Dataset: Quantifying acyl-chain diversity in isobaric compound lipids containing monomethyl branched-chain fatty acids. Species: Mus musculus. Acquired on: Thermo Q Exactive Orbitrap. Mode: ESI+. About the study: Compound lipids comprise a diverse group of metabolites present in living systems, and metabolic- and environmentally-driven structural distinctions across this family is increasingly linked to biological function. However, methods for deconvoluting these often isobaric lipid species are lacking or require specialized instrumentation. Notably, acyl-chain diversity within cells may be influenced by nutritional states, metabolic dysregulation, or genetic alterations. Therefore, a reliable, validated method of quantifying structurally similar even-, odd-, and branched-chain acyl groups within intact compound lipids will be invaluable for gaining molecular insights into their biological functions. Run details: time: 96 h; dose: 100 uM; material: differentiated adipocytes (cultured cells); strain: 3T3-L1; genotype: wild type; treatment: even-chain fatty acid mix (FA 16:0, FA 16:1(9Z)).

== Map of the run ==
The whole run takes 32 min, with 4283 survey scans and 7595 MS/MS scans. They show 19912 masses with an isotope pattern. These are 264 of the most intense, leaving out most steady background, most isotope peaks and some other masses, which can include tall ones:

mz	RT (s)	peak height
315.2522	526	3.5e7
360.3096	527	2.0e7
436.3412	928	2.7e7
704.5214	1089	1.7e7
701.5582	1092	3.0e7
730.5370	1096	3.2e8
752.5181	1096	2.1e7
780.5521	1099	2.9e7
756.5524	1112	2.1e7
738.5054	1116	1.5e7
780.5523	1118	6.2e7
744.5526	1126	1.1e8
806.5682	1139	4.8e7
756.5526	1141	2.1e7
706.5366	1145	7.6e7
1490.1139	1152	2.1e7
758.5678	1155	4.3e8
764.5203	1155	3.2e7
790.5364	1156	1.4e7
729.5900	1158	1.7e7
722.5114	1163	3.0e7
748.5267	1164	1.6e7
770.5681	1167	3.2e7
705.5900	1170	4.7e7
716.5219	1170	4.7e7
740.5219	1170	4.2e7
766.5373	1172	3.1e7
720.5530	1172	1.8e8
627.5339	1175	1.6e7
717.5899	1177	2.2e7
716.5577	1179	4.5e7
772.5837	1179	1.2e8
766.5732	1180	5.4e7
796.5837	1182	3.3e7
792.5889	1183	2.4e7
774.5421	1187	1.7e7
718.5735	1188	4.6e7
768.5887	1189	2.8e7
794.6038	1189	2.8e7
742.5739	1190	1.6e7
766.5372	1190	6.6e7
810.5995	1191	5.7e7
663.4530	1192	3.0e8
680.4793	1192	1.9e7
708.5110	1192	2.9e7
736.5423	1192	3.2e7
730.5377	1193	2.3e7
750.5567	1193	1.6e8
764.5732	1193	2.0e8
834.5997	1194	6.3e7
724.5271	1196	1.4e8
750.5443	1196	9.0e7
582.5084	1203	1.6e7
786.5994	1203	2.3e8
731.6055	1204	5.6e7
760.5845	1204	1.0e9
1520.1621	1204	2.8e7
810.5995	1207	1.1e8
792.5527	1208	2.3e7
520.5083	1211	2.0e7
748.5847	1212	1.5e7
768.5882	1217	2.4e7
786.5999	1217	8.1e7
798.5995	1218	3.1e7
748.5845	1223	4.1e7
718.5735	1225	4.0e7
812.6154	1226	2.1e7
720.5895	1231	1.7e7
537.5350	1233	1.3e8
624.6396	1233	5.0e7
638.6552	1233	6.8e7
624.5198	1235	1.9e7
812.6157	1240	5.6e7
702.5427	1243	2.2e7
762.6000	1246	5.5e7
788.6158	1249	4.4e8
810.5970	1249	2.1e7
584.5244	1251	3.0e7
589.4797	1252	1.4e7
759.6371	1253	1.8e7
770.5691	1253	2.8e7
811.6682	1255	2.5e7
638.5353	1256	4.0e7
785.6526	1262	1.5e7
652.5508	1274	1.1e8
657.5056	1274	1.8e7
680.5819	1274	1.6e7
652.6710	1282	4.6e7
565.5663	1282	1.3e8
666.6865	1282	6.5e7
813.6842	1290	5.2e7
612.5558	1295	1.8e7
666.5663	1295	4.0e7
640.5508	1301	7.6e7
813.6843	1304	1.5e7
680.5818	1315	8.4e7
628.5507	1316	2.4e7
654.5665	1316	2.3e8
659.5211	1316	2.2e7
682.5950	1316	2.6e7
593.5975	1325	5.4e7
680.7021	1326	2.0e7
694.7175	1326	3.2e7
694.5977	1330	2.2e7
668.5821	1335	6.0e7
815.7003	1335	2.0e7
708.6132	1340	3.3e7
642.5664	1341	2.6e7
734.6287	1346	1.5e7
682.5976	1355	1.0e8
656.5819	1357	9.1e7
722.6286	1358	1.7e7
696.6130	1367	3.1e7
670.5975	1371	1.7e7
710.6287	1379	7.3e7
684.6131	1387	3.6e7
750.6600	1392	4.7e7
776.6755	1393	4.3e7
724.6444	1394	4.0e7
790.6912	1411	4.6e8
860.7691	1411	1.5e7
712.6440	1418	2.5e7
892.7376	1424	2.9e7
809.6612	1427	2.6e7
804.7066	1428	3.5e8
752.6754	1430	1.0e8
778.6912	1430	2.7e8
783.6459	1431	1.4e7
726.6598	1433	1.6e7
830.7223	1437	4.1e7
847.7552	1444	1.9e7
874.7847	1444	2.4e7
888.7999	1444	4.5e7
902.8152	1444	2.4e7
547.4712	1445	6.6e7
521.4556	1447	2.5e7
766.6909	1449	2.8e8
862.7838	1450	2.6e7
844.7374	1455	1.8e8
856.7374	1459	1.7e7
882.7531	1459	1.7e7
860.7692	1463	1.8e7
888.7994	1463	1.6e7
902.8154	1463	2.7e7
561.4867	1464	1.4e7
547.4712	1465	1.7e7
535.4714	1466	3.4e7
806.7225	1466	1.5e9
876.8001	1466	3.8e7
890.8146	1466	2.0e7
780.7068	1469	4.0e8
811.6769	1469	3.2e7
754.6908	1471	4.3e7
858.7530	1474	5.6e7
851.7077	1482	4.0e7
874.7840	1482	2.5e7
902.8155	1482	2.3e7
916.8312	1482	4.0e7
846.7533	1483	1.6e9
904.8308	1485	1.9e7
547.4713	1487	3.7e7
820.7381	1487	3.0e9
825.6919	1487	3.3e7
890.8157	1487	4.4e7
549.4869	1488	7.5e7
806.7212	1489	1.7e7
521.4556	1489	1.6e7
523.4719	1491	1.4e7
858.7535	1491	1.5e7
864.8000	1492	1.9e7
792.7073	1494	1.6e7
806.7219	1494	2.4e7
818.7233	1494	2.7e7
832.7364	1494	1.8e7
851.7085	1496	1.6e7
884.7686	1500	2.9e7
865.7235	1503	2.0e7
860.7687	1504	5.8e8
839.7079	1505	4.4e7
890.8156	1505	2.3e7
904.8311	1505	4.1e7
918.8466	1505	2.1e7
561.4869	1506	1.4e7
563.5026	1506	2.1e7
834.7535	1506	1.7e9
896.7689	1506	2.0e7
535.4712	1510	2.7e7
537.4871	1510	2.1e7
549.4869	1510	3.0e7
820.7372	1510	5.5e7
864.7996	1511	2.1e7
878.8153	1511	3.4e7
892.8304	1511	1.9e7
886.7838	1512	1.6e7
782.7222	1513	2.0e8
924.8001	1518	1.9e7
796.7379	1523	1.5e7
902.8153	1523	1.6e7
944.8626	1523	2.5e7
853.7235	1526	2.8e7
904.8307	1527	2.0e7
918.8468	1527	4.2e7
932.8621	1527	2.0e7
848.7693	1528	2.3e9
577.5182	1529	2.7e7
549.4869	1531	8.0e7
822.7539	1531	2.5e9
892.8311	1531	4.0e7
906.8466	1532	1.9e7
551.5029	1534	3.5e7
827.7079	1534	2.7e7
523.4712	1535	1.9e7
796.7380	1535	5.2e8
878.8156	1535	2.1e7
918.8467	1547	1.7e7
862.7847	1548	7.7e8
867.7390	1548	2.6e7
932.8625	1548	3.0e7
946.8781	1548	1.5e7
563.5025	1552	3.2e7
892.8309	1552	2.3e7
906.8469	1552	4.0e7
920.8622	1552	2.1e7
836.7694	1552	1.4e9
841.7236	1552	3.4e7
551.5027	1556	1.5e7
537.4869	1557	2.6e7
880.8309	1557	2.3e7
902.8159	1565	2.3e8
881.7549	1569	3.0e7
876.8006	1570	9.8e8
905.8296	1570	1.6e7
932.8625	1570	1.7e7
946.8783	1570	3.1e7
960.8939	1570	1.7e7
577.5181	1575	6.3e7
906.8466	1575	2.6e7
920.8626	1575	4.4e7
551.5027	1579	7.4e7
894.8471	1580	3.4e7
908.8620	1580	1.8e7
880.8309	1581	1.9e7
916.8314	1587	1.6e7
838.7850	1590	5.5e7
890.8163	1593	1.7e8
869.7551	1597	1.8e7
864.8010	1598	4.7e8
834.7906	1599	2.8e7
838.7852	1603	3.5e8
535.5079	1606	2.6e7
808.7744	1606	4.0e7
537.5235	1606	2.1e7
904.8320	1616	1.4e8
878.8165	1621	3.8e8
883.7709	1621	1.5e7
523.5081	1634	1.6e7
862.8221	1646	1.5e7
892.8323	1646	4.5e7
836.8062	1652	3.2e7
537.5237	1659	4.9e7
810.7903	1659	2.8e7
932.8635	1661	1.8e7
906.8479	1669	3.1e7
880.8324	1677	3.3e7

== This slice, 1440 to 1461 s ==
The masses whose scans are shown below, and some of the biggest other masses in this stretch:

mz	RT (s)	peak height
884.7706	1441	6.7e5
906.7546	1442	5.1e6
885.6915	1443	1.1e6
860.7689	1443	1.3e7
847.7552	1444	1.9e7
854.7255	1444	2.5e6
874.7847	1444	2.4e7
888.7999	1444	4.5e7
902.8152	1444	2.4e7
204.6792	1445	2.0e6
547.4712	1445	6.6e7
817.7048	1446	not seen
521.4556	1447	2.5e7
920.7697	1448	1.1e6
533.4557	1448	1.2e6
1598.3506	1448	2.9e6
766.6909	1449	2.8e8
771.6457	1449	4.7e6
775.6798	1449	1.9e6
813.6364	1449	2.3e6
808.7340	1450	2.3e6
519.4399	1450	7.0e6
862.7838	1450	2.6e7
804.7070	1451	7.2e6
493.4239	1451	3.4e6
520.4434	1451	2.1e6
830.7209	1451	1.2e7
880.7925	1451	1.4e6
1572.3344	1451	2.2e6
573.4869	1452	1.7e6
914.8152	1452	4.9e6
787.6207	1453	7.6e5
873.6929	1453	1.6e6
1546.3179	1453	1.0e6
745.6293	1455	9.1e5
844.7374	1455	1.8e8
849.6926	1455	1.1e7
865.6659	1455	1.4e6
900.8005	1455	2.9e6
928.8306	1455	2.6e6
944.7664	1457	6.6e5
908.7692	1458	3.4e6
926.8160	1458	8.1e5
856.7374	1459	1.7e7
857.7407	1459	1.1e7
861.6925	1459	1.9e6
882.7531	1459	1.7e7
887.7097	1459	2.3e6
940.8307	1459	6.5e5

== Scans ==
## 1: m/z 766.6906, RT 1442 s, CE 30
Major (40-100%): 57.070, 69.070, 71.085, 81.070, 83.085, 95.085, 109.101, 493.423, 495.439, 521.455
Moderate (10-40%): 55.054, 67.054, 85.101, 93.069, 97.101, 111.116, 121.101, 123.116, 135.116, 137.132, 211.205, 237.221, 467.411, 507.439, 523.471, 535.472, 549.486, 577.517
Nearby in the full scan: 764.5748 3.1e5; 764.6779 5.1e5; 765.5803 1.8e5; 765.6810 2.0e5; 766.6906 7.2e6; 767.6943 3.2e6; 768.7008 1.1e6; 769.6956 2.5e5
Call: Level 3: TG 44:1 | C47H88O6 | [M+NH4]+.
Fragment ions:
55.054 C4H7+
57.070 C4H9+
67.054 C5H7+
69.070 C5H9+
71.085 C5H11+
81.070 C6H9+
83.085 C6H11+
85.101 C6H13+
93.069 C7H9+
95.085 C7H11+
97.101 C7H13+
109.101 C8H13+
111.116 C8H15+
121.101 C9H13+
123.116 C9H15+
135.116 C10H15+
137.132 C10H17+
211.205 C14H27O+
237.221 C16H29O+
493.423 C31H57O4+
495.439 C31H59O4+
507.439 C32H59O4+
521.455 C33H61O4+
523.471 C33H63O4+
535.472 C34H63O4+
549.486 C35H65O4+
577.517 C37H69O4+ loss of C10H23NO2

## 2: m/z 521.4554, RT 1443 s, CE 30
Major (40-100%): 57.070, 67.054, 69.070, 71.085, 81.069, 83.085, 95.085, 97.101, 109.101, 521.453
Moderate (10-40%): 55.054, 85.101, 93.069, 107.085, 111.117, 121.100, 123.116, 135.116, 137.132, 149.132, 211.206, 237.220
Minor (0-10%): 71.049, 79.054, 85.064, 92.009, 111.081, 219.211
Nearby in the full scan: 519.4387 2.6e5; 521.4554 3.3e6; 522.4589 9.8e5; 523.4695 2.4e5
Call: The ion is C33H61O4+. Likely class: Glycerolipids.
Fragment ions:
55.054 C4H7+
57.070 C4H9+
67.054 C5H7+
69.070 C5H9+
71.049 C4H7O+
71.085 C5H11+
79.054 C6H7+
81.069 C6H9+
83.085 C6H11+
85.064 C5H9O+
85.101 C6H13+
93.069 C7H9+
95.085 C7H11+
97.101 C7H13+
107.085 C8H11+
109.101 C8H13+
111.081 C7H11O+
111.117 C8H15+
121.100 C9H13+
123.116 C9H15+
135.116 C10H15+
137.132 C10H17+
149.132 C11H17+
211.206 C14H27O+
219.211 C16H27+
237.220 C16H29O+
521.453 precursor

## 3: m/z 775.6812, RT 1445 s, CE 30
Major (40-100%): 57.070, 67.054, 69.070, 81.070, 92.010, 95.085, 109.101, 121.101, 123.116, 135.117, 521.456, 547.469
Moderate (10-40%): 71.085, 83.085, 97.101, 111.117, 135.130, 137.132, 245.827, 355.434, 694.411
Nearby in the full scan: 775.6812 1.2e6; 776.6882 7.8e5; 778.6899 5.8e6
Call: Ion C49H91O6+, likely [M+H]+ of C49H90O6; structure open. Likely class: Glycerolipids.
Fragment ions:
57.070 C4H9+
67.054 C5H7+
69.070 C5H9+
71.085 C5H11+
81.070 C6H9+
83.085 C6H11+
95.085 C7H11+
97.101 C7H13+
109.101 C8H13+
111.117 C8H15+
121.101 C9H13+
123.116 C9H15+
135.117 C10H15+
137.132 C10H17+
521.456 C33H61O4+
547.469 C35H63O4+

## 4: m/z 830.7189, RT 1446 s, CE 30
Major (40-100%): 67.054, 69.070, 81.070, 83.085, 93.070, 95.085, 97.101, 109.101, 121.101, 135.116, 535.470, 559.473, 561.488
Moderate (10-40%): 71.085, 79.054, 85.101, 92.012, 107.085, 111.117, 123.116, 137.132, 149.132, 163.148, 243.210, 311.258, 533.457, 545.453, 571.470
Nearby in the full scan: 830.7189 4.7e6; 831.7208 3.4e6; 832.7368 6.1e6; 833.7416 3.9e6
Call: Lipid: TG 49:4 (C52H92O6, [M+NH4]+).
Fragment ions:
67.054 C5H7+
69.070 C5H9+
71.085 C5H11+
79.054 C6H7+
81.070 C6H9+
83.085 C6H11+
85.101 C6H13+
93.070 C7H9+
95.085 C7H11+
97.101 C7H13+
107.085 C8H11+
109.101 C8H13+
111.117 C8H15+
121.101 C9H13+
123.116 C9H15+
135.116 C10H15+
137.132 C10H17+
149.132 C11H17+
163.148 C12H19+
243.210 C18H27+
311.258 C19H35O3+
535.470 C34H63O4+
545.453 C35H61O4+
561.488 C36H65O4+
571.470 C37H63O4+

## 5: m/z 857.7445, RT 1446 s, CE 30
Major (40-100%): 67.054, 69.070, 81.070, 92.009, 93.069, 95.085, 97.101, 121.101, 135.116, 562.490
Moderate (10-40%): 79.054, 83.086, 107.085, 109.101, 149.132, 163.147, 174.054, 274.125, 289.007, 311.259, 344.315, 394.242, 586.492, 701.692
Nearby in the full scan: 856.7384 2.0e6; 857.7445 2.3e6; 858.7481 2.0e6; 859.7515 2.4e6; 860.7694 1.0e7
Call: The ion is C54H98NO6+. Likely class: Glycerolipids. What was isolated is the M+1 isotope of that ion.

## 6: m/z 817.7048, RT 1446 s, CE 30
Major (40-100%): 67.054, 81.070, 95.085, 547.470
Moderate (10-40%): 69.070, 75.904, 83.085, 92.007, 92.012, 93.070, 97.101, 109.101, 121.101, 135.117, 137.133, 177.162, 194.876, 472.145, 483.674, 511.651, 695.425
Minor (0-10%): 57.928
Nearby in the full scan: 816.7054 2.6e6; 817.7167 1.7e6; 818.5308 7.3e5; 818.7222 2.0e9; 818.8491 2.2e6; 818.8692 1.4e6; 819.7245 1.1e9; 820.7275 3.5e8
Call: Ion formula probably C55H93O4+.
Fragment ions:
67.054 C5H7+
69.070 C5H9+
81.070 C6H9+
83.085 C6H11+
93.070 C7H9+
95.085 C7H11+
97.101 C7H13+
109.101 C8H13+
121.101 C9H13+
135.117 C10H15+
137.133 C10H17+
177.162 C13H21+
547.470 C35H63O4+

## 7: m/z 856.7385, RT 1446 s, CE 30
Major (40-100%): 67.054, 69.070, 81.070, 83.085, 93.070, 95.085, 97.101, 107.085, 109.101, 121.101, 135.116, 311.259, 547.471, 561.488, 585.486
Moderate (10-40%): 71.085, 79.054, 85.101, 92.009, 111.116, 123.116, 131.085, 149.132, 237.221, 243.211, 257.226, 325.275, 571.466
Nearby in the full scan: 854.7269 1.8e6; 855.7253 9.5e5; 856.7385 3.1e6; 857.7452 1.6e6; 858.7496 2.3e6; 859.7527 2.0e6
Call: The ion is C54H98NO6+. Likely class: Glycerolipids.
Fragment ions:
67.054 C5H7+
69.070 C5H9+
71.085 C5H11+
79.054 C6H7+
81.070 C6H9+
83.085 C6H11+
85.101 C6H13+
93.070 C7H9+
95.085 C7H11+
97.101 C7H13+
107.085 C8H11+
109.101 C8H13+
111.116 C8H15+
121.101 C9H13+
123.116 C9H15+
131.085 C10H11+
135.116 C10H15+
149.132 C11H17+
237.221 C16H29O+
257.226 C19H29+
311.259 C22H33N+•
325.275 C23H35N+•
547.471 C35H63O4+
561.488 C36H65O4+
585.486 C38H65O4+

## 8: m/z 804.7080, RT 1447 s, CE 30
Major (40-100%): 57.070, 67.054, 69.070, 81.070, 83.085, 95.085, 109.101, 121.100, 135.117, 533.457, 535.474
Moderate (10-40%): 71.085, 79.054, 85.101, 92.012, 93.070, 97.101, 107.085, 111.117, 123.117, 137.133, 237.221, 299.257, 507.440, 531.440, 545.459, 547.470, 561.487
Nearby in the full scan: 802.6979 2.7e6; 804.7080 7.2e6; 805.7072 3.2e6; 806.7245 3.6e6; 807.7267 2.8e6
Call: triacylglycerol; TG 47:3; C50H90O6; [M+NH4]+.
Fragment ions:
57.070 C4H9+
67.054 C5H7+
69.070 C5H9+
71.085 C5H11+
79.054 C6H7+
81.070 C6H9+
83.085 C6H11+
85.101 C6H13+
93.070 C7H9+
95.085 C7H11+
97.101 C7H13+
107.085 C8H11+
109.101 C8H13+
111.117 C8H15+
121.100 C9H13+
123.117 C9H15+
135.117 C10H15+
137.133 C10H17+
237.221 C16H29O+
299.257 C18H35O3+
507.440 C32H59O4+
531.440 C34H59O4+
547.470 C35H63O4+
561.487 C36H65O4+

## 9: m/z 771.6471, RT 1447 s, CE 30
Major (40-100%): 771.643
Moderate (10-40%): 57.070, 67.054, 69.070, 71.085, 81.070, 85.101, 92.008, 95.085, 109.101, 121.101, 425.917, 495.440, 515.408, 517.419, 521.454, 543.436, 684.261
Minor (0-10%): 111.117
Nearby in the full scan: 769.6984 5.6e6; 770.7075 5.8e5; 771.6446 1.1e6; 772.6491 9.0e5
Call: Elutes with scan 1, and the two masses fit one molecule, C47H88O6, as [M+NH4]+ there and [M+Na]+ here. That would make the ion C47H88NaO6+.
Fragment ions:
57.070 C4H9+
67.054 C5H7+
69.070 C5H9+
71.085 C5H11+
81.070 C6H9+
85.101 C6H13+
95.085 C7H11+
109.101 C8H13+
111.117 C8H15+
121.101 C9H13+
495.440 C31H59O4+
543.436 C33H60NaO4+
771.643 precursor

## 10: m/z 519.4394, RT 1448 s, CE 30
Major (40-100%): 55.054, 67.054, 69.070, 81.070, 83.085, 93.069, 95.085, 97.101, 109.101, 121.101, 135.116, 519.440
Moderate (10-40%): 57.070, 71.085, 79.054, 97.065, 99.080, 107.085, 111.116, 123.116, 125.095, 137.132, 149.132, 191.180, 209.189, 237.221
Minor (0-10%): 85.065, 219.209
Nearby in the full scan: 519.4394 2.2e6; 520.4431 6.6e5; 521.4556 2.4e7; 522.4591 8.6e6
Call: The ion is C33H59O4+. Likely class: Glycerolipids.
Fragment ions:
55.054 C4H7+
57.070 C4H9+
67.054 C5H7+
69.070 C5H9+
71.085 C5H11+
79.054 C6H7+
81.070 C6H9+
83.085 C6H11+
85.065 C5H9O+
93.069 C7H9+
95.085 C7H11+
97.065 C6H9O+
97.101 C7H13+
99.080 C6H11O+
107.085 C8H11+
109.101 C8H13+
111.116 C8H15+
121.101 C9H13+
123.116 C9H15+
125.095 C8H13O+
135.116 C10H15+
137.132 C10H17+
149.132 C11H17+
191.180 C14H23+
209.189 C14H25O+
219.209 C16H27+
237.221 C16H29O+
519.440 precursor

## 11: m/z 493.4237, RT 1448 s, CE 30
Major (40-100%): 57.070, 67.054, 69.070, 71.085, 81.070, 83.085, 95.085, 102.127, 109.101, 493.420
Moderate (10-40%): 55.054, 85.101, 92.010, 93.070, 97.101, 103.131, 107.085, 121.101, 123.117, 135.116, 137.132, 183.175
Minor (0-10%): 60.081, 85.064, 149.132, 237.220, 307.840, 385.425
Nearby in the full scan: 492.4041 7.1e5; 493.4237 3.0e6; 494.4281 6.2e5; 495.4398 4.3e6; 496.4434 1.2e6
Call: Appears at about the same time as scan 1, whose fragments include this mass, so it may be a piece broken off in the ion source. Going by this scan only: Fragments with one fitting formula: 149.132 C11H17+, 137.132 C10H17+, 135.116 C10H15+, 123.117 C9H15+, 121.101 C9H13+, 109.101 C8H13+, 107.085 C8H11+, 102.127 C6H16N+, 97.101 C7H13+, 95.085 C7H11+, 93.070 C7H9+, 85.101 C6H13+, 85.064 C5H9O+, 83.085 C6H11+, 81.070 C6H9+, 71.085 C5H11+, 69.070 C5H9+, 67.054 C5H7+, 60.081 C3H10N+, 57.070 C4H9+, 55.054 C4H7+.

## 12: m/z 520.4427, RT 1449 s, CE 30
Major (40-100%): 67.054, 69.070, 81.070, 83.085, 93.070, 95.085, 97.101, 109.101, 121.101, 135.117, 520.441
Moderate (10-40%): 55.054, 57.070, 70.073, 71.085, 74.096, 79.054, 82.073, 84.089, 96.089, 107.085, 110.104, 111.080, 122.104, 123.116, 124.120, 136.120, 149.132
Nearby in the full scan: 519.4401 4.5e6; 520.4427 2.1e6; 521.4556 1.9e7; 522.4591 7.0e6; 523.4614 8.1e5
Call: Ion formula probably C33H59O4+.

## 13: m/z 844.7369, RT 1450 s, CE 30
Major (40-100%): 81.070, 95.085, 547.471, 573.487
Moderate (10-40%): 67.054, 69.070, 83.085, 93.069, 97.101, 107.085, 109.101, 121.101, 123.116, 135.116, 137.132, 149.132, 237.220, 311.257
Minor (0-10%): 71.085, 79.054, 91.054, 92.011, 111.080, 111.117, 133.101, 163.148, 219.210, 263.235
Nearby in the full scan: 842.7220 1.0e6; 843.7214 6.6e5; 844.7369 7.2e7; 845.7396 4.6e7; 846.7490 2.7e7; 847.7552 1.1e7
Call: Lipid: TG 50:4 (C53H94O6, [M+NH4]+).
Fragment ions:
67.054 C5H7+
69.070 C5H9+
71.085 C5H11+
79.054 C6H7+
81.070 C6H9+
83.085 C6H11+
91.054 C7H7+
93.069 C7H9+
95.085 C7H11+
97.101 C7H13+
107.085 C8H11+
109.101 C8H13+
111.080 C7H11O+
111.117 C8H15+
121.101 C9H13+
123.116 C9H15+
133.101 C10H13+
135.116 C10H15+
137.132 C10H17+
149.132 C11H17+
163.148 C12H19+
219.210 C16H27+
237.220 C16H29O+
311.257 C19H35O3+
547.471 C35H63O4+
573.487 C37H65O4+

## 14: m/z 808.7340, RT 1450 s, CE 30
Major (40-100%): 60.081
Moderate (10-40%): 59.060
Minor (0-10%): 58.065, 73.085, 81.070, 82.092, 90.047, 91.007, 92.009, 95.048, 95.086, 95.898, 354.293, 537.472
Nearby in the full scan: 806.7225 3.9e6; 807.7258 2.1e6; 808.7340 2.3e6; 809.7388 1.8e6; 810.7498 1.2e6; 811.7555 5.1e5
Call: Fragments with one fitting formula: 60.081 C3H10N+, 59.060 C2H7N2+.

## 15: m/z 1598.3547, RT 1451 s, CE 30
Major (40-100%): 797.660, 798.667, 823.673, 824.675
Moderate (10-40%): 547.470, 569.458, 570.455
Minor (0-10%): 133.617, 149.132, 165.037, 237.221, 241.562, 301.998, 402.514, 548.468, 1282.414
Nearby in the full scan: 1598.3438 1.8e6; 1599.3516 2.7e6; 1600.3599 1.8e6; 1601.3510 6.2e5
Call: Ion formula probably C102H181O12+. Another ion of the same compound would help confirm this. Much of the strong signal is not assigned to this ion.

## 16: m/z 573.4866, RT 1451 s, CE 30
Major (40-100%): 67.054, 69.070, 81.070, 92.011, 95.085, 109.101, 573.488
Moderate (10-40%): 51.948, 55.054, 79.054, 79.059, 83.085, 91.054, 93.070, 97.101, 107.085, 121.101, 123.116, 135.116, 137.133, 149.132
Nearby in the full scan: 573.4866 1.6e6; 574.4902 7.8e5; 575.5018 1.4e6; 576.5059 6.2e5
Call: Ion formula probably C37H65O4+. The call may need more than this one scan.
Fragment ions:
55.054 C4H7+
67.054 C5H7+
69.070 C5H9+
79.054 C6H7+
81.070 C6H9+
83.085 C6H11+
91.054 C7H7+
93.070 C7H9+
95.085 C7H11+
97.101 C7H13+
107.085 C8H11+
109.101 C8H13+
121.101 C9H13+
123.116 C9H15+
135.116 C10H15+
137.133 C10H17+
149.132 C11H17+
573.488 precursor

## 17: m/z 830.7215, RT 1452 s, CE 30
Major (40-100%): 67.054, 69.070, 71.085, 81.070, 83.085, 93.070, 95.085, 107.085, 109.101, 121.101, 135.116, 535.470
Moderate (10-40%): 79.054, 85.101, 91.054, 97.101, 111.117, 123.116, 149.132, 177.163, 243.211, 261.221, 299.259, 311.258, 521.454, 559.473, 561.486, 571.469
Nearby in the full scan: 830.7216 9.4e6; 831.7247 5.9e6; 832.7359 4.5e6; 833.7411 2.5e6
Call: Level 3: TG 49:4 | C52H92O6 | [M+NH4]+.
Fragment ions:
67.054 C5H7+
69.070 C5H9+
71.085 C5H11+
79.054 C6H7+
81.070 C6H9+
83.085 C6H11+
85.101 C6H13+
91.054 C7H7+
93.070 C7H9+
95.085 C7H11+
97.101 C7H13+
107.085 C8H11+
109.101 C8H13+
111.117 C8H15+
121.101 C9H13+
123.116 C9H15+
135.116 C10H15+
149.132 C11H17+
177.163 C13H21+
243.211 C18H27+
261.221 C18H29O+
311.258 C19H35O3+
521.454 C33H61O4+
535.470 C34H63O4+
559.473 C36H63O4+
561.486 C36H65O4+
571.469 C37H63O4+

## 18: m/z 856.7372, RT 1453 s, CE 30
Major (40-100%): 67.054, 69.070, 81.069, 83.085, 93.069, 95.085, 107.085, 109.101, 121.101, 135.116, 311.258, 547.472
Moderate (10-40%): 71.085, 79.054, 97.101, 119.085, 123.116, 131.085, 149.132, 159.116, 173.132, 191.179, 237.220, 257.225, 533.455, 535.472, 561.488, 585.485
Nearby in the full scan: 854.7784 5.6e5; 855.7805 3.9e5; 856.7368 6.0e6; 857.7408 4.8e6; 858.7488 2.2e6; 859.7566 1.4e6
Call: Lipid: TG 51:5 (C54H94O6, [M+NH4]+).
Fragment ions:
67.054 C5H7+
69.070 C5H9+
71.085 C5H11+
79.054 C6H7+
81.069 C6H9+
83.085 C6H11+
93.069 C7H9+
95.085 C7H11+
97.101 C7H13+
107.085 C8H11+
109.101 C8H13+
119.085 C9H11+
121.101 C9H13+
123.116 C9H15+
131.085 C10H11+
135.116 C10H15+
149.132 C11H17+
159.116 C12H15+
173.132 C13H17+
191.179 C14H23+
237.220 C16H29O+
257.225 C19H29+
311.258 C19H35O3+
533.455 C34H61O4+
535.472 C34H63O4+
547.472 C35H63O4+
585.485 C38H65O4+

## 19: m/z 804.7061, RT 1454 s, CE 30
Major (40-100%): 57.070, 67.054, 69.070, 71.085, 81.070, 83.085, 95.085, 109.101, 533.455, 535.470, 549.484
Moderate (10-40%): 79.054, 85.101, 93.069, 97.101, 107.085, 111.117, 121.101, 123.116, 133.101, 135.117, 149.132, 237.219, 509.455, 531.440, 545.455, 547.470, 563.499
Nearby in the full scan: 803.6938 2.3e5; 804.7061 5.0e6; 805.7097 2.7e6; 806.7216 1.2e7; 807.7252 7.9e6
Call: [M+NH4]+ of TG 47:3, C50H90O6 (rule-based lipid annotation).
Fragment ions:
57.070 C4H9+
67.054 C5H7+
69.070 C5H9+
71.085 C5H11+
79.054 C6H7+
81.070 C6H9+
83.085 C6H11+
85.101 C6H13+
93.069 C7H9+
95.085 C7H11+
97.101 C7H13+
107.085 C8H11+
109.101 C8H13+
111.117 C8H15+
121.101 C9H13+
123.116 C9H15+
133.101 C10H13+
135.117 C10H15+
149.132 C11H17+
509.455 C32H61O4+
531.440 C34H59O4+
533.455 C34H61O4+
535.470 C34H63O4+
545.455 C35H61O4+
547.470 C35H63O4+
549.484 C35H65O4+

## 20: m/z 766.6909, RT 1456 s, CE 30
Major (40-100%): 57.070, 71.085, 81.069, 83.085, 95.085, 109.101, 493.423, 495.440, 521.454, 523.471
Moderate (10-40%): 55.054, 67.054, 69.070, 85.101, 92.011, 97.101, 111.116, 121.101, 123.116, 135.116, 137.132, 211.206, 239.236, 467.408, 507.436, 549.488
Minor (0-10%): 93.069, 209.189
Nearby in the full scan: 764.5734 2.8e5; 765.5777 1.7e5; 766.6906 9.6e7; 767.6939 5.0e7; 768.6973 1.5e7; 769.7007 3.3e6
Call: Level 3: TG 44:1 | C47H88O6 | [M+NH4]+.
Fragment ions:
55.054 C4H7+
57.070 C4H9+
67.054 C5H7+
69.070 C5H9+
71.085 C5H11+
81.069 C6H9+
83.085 C6H11+
85.101 C6H13+
93.069 C7H9+
95.085 C7H11+
97.101 C7H13+
109.101 C8H13+
111.116 C8H15+
121.101 C9H13+
123.116 C9H15+
135.116 C10H15+
137.132 C10H17+
209.189 C14H25O+
211.206 C14H27O+
239.236 C16H31O+
467.408 C29H55O4+
493.423 C31H57O4+
495.440 C31H59O4+
521.454 C33H61O4+
523.471 C33H63O4+

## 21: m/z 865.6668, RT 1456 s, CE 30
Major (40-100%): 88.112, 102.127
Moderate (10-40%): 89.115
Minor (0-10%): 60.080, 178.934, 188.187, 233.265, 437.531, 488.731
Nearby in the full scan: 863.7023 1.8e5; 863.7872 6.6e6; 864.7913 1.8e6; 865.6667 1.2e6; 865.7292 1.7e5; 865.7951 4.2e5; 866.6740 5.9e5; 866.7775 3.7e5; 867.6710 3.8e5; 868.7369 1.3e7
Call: Appears at about the same time as scan 13, and the two masses fit one molecule, C53H94O6, as [M+NH4]+ there and [M+K]+ here. So this ion is probably C53H94KO6+.

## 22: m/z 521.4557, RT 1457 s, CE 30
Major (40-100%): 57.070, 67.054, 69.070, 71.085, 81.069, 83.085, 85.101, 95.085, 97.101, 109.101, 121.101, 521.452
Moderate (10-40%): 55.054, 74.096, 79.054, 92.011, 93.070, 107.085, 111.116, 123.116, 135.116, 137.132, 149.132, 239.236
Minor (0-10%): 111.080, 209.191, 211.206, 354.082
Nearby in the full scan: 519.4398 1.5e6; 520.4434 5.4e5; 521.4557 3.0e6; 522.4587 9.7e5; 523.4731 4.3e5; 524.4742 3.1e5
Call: The ion is C33H61O4+. Likely class: Glycerolipids.
Fragment ions:
55.054 C4H7+
57.070 C4H9+
67.054 C5H7+
69.070 C5H9+
71.085 C5H11+
79.054 C6H7+
81.069 C6H9+
83.085 C6H11+
85.101 C6H13+
93.070 C7H9+
95.085 C7H11+
97.101 C7H13+
107.085 C8H11+
109.101 C8H13+
111.080 C7H11O+
111.116 C8H15+
121.101 C9H13+
123.116 C9H15+
135.116 C10H15+
137.132 C10H17+
149.132 C11H17+
239.236 C16H31O+
521.452 precursor

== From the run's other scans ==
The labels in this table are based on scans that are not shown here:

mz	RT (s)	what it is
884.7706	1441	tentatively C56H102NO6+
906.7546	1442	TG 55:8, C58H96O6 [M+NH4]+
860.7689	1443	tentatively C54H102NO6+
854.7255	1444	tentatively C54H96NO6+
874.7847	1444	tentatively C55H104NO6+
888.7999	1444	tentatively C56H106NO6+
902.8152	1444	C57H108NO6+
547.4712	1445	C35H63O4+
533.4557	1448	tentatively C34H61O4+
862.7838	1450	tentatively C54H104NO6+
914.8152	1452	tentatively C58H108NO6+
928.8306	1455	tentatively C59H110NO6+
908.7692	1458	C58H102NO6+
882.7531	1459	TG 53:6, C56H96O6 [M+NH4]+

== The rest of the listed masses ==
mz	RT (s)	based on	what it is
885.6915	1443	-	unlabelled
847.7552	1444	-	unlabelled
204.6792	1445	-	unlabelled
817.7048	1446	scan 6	tentatively C55H93O4+ (not in the survey scan, so doubtful)
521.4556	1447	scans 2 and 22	C33H61O4+
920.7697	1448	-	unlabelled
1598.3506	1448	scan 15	tentatively C102H181O12+ (the spectrum may be mixed)
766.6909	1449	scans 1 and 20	TG 44:1, C47H88O6 [M+NH4]+
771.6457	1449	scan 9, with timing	probably [M+Na]+ of the molecule that gives 766.6909 (TG 44:1)
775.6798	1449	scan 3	probably C49H90O6 [M+H]+
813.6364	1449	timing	probably [M+K]+ of the molecule that gives 775.6798 (C49H90O6)
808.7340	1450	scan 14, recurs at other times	unlabelled (perhaps background, or a peak's tail)
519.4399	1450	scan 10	C33H59O4+
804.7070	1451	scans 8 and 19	TG 47:3, C50H90O6 [M+NH4]+
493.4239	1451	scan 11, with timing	probably an in-source fragment of the molecule that gives 766.6909 (TG 44:1)
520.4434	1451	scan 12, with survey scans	probably an isotope peak of 519.4399
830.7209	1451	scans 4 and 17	TG 49:4, C52H92O6 [M+NH4]+
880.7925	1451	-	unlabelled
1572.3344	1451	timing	probably [2M+Na]+ of the molecule that gives 775.6798 (C49H90O6)
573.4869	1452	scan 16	tentatively C37H65O4+
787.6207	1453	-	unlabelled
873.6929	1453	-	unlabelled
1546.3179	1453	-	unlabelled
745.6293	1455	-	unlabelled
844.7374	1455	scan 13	TG 50:4, C53H94O6 [M+NH4]+
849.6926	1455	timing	probably [M+Na]+ of the molecule that gives 844.7374 (TG 50:4)
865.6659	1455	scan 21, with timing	probably [M+K]+ of the molecule that gives 844.7374 (TG 50:4)
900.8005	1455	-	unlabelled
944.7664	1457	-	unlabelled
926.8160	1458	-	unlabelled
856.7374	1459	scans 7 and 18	TG 51:5, C54H94O6 [M+NH4]+
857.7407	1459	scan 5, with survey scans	probably an isotope peak of 856.7374
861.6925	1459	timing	probably [M+Na]+ of the molecule that gives 856.7374 (TG 51:5)
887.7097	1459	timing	probably [M+Na]+ of the molecule that gives 882.7531 (TG 53:6)
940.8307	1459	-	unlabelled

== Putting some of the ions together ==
- At 1449 s, 3 masses probably come from one molecule, TG 44:1 (C47H88O6): 766.6909 [M+NH4]+, 771.6457 [M+Na]+ and 493.4239 fragment.
- At 1449 s, 3 masses probably come from one molecule, C49H90O6: 775.6798 [M+H]+, 813.6364 [M+K]+ and 1572.3344 [2M+Na]+.
- At 1455 s, 3 masses probably come from one molecule, TG 50:4 (C53H94O6): 844.7374 [M+NH4]+, 849.6926 [M+Na]+ and 865.6659 [M+K]+.
- At 1459 s, 2 masses probably come from one molecule, TG 51:5 (C54H94O6): 856.7374 [M+NH4]+ and 861.6925 [M+Na]+.
- At 1459 s, 2 masses probably come from one molecule, TG 53:6 (C56H96O6): 882.7531 [M+NH4]+ and 887.7097 [M+Na]+.